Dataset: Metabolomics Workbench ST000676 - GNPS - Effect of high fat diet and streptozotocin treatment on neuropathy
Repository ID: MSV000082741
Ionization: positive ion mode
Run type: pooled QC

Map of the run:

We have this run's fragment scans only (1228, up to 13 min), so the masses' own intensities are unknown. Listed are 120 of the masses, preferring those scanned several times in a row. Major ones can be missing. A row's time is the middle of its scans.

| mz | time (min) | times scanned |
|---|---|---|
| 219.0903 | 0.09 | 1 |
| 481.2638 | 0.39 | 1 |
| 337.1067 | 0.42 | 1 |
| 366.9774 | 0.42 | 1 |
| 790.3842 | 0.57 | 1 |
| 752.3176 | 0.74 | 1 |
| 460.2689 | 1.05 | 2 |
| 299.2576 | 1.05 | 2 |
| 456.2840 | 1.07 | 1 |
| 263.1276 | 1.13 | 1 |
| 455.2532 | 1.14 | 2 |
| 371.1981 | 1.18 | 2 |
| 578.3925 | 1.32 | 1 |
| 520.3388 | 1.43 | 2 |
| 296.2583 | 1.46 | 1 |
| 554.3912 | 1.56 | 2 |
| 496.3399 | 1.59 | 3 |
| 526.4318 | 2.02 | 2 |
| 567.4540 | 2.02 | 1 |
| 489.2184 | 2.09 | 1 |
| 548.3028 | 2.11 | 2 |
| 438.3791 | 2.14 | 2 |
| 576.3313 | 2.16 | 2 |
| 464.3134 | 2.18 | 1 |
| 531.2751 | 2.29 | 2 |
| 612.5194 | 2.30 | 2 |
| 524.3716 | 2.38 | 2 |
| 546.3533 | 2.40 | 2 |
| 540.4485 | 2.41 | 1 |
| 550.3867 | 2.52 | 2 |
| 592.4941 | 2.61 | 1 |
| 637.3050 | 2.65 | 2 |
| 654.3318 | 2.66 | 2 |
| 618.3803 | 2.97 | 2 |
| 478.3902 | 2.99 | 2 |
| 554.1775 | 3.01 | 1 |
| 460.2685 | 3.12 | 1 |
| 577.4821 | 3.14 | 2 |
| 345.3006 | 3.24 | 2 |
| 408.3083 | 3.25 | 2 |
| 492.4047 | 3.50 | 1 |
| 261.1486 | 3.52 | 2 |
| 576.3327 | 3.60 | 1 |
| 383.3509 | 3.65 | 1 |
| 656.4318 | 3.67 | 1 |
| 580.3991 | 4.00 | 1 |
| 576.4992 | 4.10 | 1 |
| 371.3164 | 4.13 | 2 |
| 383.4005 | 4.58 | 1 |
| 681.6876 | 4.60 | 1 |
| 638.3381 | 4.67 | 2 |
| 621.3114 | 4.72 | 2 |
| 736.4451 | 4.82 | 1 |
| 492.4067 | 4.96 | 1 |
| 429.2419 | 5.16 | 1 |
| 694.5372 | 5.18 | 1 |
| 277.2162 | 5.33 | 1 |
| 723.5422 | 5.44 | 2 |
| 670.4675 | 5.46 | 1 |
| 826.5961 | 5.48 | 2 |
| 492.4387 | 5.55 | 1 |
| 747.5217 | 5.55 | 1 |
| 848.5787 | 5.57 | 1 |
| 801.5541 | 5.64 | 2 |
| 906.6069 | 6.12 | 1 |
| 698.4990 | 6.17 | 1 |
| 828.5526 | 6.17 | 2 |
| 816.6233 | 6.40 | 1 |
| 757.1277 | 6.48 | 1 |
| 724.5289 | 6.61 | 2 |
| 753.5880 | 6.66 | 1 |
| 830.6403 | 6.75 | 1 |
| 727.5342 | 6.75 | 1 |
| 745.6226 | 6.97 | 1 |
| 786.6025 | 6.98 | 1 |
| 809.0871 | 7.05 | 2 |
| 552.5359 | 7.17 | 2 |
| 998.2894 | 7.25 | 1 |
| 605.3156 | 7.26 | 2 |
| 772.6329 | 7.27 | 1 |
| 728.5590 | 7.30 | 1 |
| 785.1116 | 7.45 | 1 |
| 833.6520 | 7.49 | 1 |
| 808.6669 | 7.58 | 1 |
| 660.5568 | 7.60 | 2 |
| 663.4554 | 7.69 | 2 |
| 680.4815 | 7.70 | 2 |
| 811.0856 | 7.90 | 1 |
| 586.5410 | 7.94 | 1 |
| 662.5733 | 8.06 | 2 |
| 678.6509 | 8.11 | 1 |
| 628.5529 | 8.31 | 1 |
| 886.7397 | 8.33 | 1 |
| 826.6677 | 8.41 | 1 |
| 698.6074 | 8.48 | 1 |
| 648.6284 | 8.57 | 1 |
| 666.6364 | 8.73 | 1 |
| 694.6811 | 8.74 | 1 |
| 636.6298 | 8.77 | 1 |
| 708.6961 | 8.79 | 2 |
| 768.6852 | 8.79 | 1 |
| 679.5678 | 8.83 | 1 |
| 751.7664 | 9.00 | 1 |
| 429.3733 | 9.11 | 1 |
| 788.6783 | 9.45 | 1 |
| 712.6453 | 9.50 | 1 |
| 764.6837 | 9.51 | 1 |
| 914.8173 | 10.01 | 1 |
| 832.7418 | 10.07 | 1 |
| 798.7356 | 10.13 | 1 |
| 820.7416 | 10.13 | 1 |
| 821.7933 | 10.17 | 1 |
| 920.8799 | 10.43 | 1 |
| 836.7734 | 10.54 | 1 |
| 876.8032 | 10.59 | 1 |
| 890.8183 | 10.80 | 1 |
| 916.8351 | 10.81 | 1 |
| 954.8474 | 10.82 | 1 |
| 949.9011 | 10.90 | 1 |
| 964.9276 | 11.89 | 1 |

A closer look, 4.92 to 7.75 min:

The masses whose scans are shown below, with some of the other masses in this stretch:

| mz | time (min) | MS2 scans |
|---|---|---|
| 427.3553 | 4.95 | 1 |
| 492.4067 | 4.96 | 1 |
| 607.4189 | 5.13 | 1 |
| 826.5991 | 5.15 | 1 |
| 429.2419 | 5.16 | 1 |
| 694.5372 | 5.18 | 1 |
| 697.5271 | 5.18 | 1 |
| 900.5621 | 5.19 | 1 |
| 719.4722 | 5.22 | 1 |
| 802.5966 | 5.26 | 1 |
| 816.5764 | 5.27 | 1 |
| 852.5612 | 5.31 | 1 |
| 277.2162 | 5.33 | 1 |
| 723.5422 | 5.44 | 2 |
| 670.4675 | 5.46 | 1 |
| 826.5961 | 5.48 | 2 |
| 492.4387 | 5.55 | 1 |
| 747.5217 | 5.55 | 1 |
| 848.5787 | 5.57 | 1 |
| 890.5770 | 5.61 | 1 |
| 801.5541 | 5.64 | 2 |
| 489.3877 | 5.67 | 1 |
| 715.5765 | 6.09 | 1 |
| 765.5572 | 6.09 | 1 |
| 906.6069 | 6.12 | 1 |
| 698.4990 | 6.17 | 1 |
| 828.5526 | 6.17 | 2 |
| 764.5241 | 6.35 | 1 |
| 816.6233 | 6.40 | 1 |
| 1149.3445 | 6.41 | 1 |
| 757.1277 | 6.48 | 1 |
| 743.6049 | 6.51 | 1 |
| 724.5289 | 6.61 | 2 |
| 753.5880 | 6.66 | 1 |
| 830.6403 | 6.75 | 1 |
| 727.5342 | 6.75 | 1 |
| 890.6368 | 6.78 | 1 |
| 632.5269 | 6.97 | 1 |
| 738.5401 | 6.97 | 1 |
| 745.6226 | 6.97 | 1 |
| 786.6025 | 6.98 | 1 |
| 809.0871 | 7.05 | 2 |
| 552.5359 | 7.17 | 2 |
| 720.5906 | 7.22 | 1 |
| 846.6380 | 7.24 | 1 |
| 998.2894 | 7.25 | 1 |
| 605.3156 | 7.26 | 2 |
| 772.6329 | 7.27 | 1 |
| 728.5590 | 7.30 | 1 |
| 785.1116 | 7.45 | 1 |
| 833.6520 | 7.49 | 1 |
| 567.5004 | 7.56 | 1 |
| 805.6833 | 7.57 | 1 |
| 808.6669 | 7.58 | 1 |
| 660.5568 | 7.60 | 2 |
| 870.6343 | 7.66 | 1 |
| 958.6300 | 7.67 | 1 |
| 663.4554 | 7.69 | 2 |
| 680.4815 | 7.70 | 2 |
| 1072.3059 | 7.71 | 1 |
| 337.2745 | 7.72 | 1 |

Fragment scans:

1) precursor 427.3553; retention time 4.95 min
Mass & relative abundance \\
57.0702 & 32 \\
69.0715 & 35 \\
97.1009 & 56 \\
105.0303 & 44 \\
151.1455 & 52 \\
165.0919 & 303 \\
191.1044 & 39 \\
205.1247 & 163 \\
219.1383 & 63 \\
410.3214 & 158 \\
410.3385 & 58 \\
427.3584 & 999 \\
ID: Small ions: 165.0919 C10H13O2+, 97.1009 C7H13+, 57.0702 C4H9+. No formula scored well. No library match.

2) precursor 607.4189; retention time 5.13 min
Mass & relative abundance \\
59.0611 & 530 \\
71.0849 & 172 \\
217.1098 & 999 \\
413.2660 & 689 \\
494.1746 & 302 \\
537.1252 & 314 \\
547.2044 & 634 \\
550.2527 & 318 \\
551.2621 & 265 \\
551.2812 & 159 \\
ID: Small ions: 71.0849 C5H11+, 59.0611 C2H7N2+. No formula scored well. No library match.

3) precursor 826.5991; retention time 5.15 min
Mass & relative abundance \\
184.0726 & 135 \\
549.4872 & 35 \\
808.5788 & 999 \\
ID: Tentative composition C46H85NO9P+. A better scan would help confirm this.

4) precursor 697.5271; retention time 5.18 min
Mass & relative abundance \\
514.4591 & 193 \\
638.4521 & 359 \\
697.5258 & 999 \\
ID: Lipid SM 32:1;O2 (C37H75N2O6P, [M+Na]+); chains and positions are not fixed. Confidence 0.96.
Peak formulas, by exact mass: 697.5258 C37H75N2NaO6P+ precursor; 638.4521 C34H66NNaO6P+ loss of C3H9N; 514.4591 C32H61NNaO2+

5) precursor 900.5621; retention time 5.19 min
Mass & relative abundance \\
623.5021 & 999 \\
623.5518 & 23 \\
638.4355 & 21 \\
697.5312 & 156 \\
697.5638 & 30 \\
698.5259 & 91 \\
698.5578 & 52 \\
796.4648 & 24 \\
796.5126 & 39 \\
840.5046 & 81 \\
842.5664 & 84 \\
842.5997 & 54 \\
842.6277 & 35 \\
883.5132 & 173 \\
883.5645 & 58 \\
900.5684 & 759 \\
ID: PI 38:6, C47H79O13P, [M+NH4]+; phosphatidylinositol by its class-specific fragments. Sum composition; the individual chains are not resolved.
Peak formulas, by exact mass: 900.5684 C47H83NO13P+ precursor; 840.5046 C44H75NO12P+ loss of C3H8O; 698.5578 C40H76NO8+; 698.5259 C43H73NO4P+; 697.5312 C44H74O4P+

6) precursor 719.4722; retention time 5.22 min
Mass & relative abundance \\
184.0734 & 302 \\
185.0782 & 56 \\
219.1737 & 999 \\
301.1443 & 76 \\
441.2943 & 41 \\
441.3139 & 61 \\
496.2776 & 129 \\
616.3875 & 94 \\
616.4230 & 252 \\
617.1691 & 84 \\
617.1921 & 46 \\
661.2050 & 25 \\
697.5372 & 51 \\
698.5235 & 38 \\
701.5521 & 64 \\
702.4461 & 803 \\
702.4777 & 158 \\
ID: Mass differences fit NH3 to 702.4461. Tentative formulas, best first: C40H64N4NaO6+ 0.10. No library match.

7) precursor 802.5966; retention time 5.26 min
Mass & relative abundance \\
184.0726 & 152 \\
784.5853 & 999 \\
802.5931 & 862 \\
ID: Tentative composition C44H85NO9P+. Confidence 0.60. Class: Glycerophospholipids.
Peak formulas, by exact mass: 802.5931 C44H85NO9P+ precursor; 784.5853 C44H83NO8P+ loss of H2O; 184.0726 C5H15NO4P+

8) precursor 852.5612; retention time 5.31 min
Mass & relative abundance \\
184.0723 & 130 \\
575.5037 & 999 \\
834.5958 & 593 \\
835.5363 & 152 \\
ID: [M+NH4]+ of PI 34:2, C43H79O13P (rule-based lipid annotation).
Peak formulas, by exact mass: 835.5363 C43H80O13P+ loss of NH3; 575.5037 C37H67O4+

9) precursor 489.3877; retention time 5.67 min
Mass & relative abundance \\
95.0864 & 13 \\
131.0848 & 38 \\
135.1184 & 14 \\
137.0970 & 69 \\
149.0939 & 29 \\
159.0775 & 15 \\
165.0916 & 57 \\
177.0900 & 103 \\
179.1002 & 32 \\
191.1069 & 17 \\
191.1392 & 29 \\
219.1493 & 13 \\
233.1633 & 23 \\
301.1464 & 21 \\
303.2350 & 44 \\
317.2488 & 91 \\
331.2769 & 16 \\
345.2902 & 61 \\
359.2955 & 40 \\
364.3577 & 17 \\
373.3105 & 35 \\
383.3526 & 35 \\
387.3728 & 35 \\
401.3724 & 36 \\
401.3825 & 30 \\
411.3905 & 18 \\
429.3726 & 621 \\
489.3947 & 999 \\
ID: Small ions: 137.0970 C9H13O+, 131.0848 C10H11+. No formula scored well. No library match.

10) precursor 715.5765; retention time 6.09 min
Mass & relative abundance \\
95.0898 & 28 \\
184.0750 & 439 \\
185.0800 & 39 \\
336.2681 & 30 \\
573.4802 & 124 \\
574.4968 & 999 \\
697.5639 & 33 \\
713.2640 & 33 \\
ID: Tentatively the lipid SM 35:2;O2 (C40H79N2O6P, [M+H]+). Confidence 0.61.
Peak formulas, by exact mass: 574.4968 C33H69NO4P+; 184.0750 C12H10NO+

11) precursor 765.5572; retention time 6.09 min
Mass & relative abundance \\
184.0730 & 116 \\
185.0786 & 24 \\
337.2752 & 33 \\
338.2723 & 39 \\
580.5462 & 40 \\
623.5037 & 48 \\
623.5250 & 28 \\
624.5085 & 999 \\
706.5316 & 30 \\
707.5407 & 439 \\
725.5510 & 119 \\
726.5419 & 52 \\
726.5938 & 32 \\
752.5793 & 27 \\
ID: Tentative composition C43H78N2O7P+.

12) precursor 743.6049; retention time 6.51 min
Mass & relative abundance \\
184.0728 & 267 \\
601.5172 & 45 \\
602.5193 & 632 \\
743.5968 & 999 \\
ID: Tentative formulas, best first: C42H84N2O6P+ 0.23. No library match.

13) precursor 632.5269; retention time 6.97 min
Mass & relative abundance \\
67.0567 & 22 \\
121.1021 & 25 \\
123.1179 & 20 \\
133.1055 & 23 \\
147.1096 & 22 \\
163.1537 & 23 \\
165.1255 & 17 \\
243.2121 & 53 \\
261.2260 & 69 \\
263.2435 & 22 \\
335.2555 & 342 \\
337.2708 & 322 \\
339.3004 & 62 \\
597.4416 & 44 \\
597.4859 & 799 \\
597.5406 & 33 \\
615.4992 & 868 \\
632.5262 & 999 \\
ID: Likely formula C39H66O5 ([M+NH4]+, ion C39H70NO5+). Confidence 0.86. Class: Glycerolipids. A better scan would help confirm this.
Peak formulas, by exact mass: 632.5262 C39H70NO5+ precursor; 615.4992 C39H67O5+ loss of NH3; 597.4859 C39H65O4+ loss of H2O + NH3; 243.2121 C18H27+

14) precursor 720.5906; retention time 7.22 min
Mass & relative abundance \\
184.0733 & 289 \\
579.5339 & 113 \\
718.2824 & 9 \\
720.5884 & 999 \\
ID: Likely the lipid PC O-32:0 (C40H82NO7P, [M+H]+). Confidence 0.85.
Peak formulas, by exact mass: 720.5884 C40H83NO7P+ precursor; 579.5339 C37H71O4+; 184.0733 C5H15NO4P+

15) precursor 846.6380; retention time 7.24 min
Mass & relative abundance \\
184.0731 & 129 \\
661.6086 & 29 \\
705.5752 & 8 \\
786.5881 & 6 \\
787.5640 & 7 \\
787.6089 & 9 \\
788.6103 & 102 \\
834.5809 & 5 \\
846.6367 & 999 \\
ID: Likely formula C50H88NO7P ([M+H]+, ion C50H89NO7P+). Confidence 0.81.
Peak formulas, by exact mass: 846.6367 C50H89NO7P+ precursor; 788.6103 C48H85O6P+•; 787.5640 C47H80O7P+ loss of C3H9N; 184.0731 C5H15NO4P+

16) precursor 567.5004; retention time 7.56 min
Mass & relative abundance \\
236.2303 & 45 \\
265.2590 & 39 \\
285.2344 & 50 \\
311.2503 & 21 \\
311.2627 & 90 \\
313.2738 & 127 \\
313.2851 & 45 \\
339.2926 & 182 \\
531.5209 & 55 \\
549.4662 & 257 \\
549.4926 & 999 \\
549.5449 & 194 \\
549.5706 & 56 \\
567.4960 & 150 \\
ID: Composition C35H67O5+; not identified further. A better scan would help confirm this.

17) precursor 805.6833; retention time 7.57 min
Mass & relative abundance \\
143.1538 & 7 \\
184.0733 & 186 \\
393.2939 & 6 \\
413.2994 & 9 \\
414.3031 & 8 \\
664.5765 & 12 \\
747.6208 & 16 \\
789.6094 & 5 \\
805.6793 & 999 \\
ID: Likely the lipid SM 40:0;O3 (C45H93N2O7P, [M+H]+). Confidence 0.76.
Peak formulas, by exact mass: 805.6793 C45H94N2O7P+ precursor; 184.0733 C5H15NO4P+

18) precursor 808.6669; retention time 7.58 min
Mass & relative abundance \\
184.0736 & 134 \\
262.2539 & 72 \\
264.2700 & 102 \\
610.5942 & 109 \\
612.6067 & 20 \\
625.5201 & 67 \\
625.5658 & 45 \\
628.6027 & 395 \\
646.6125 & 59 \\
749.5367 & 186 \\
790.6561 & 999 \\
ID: Tentatively the lipid HexCer 42:3;O2 (C48H89NO8, [M+H]+). Confidence 0.52.
Peak formulas, by exact mass: 790.6561 C48H88NO7+ loss of H2O; 646.6125 C42H80NO3+; 628.6027 C42H78NO2+; 610.5942 C42H76NO+; 264.2700 C18H34N+; 262.2539 C18H32N+

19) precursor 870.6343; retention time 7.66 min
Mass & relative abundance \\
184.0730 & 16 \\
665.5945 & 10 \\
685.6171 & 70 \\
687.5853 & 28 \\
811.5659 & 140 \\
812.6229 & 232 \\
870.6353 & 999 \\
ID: Tentative composition C50H90NNaO7P+. Confidence 0.87.
Peak formulas, by exact mass: 870.6353 C50H90NNaO7P+ precursor; 811.5659 C47H81NaO7P+ loss of C3H9N

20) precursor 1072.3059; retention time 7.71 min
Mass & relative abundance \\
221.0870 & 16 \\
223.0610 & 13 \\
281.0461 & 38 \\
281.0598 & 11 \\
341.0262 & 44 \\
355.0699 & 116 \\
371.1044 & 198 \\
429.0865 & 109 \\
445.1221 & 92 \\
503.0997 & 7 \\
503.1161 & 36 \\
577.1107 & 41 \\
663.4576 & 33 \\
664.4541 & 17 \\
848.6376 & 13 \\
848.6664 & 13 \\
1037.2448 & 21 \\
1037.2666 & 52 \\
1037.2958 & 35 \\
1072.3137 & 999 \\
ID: Reads as siloxane background ion. Confidence 0.95.

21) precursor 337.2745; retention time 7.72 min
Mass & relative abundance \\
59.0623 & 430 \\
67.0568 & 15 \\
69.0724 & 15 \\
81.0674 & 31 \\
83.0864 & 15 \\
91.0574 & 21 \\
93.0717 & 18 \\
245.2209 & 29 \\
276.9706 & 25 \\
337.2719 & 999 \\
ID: Tentative composition C21H37O3+. May be an in-source fragment.

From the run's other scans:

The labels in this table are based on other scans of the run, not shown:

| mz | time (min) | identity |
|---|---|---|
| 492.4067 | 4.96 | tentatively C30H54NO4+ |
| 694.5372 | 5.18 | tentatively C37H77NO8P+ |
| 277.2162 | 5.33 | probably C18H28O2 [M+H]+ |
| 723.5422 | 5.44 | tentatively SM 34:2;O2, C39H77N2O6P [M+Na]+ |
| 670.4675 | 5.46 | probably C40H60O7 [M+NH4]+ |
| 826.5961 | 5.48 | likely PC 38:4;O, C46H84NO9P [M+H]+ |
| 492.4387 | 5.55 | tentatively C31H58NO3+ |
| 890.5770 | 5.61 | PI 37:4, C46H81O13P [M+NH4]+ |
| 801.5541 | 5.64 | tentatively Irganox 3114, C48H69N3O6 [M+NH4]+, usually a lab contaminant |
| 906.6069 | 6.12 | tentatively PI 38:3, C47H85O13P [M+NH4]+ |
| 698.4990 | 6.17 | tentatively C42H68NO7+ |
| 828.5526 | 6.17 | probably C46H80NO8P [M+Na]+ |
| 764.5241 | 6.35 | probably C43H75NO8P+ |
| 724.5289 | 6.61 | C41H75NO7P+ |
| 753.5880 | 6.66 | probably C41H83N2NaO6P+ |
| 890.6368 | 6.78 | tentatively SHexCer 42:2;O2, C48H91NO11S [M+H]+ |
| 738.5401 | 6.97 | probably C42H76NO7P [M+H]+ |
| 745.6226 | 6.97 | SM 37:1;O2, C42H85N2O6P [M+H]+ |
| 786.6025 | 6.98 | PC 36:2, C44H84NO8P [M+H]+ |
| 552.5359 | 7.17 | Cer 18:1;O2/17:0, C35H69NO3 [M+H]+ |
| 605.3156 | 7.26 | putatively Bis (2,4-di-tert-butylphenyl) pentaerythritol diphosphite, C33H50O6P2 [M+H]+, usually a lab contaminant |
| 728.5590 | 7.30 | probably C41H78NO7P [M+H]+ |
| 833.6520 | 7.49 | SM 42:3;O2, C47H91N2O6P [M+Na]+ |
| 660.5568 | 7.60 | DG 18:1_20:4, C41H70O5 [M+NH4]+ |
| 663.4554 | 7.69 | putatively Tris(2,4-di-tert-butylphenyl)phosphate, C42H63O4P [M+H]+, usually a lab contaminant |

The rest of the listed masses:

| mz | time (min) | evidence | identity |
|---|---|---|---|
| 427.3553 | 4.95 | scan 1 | no label |
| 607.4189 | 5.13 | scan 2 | no label |
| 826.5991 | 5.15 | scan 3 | tentatively C46H85NO9P+ |
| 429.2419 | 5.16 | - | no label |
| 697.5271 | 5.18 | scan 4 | SM 32:1;O2, C37H75N2O6P [M+Na]+ |
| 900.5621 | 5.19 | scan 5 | PI 38:6, C47H79O13P [M+NH4]+ |
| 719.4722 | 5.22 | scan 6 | no label |
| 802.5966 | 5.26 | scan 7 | tentatively C44H85NO9P+ |
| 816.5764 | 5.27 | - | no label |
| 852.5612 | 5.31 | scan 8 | PI 34:2, C43H79O13P [M+NH4]+ |
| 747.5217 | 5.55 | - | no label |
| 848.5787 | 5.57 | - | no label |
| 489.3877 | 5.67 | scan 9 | no label |
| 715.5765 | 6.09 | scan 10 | tentatively SM 35:2;O2, C40H79N2O6P [M+H]+ |
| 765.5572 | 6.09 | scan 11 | tentatively C43H78N2O7P+ |
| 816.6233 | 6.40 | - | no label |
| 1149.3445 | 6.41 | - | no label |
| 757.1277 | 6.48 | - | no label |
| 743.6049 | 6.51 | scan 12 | no label |
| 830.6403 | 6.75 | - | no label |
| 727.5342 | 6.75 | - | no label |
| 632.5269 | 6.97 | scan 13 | probably C39H66O5 [M+NH4]+ |
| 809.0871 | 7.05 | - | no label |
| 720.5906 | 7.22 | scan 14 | likely PC O-32:0, C40H82NO7P [M+H]+ |
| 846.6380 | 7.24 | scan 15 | probably C50H88NO7P [M+H]+ |
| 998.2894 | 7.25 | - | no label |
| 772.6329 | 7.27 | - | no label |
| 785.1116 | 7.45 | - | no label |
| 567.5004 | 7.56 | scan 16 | probably C35H67O5+ |
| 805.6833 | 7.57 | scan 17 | likely SM 40:0;O3, C45H93N2O7P [M+H]+ |
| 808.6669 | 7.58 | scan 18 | tentatively HexCer 42:3;O2, C48H89NO8 [M+H]+ |
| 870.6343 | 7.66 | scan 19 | tentatively C50H90NNaO7P+ |
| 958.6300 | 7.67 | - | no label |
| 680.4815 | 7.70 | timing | probably [M+NH4]+ of the molecule that gives 663.4554 (putatively Tris(2,4-di-tert-butylphenyl)phosphate), usually a lab contaminant |
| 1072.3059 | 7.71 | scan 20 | probably a siloxane background ion |
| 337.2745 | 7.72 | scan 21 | tentatively C21H37O3+ |

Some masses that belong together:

- At 7.69 min, 2 masses probably come from one molecule, putatively Tris(2,4-di-tert-butylphenyl)phosphate (C42H63O4P), usually a lab contaminant: 663.4554 [M+H]+ and 680.4815 [M+NH4]+.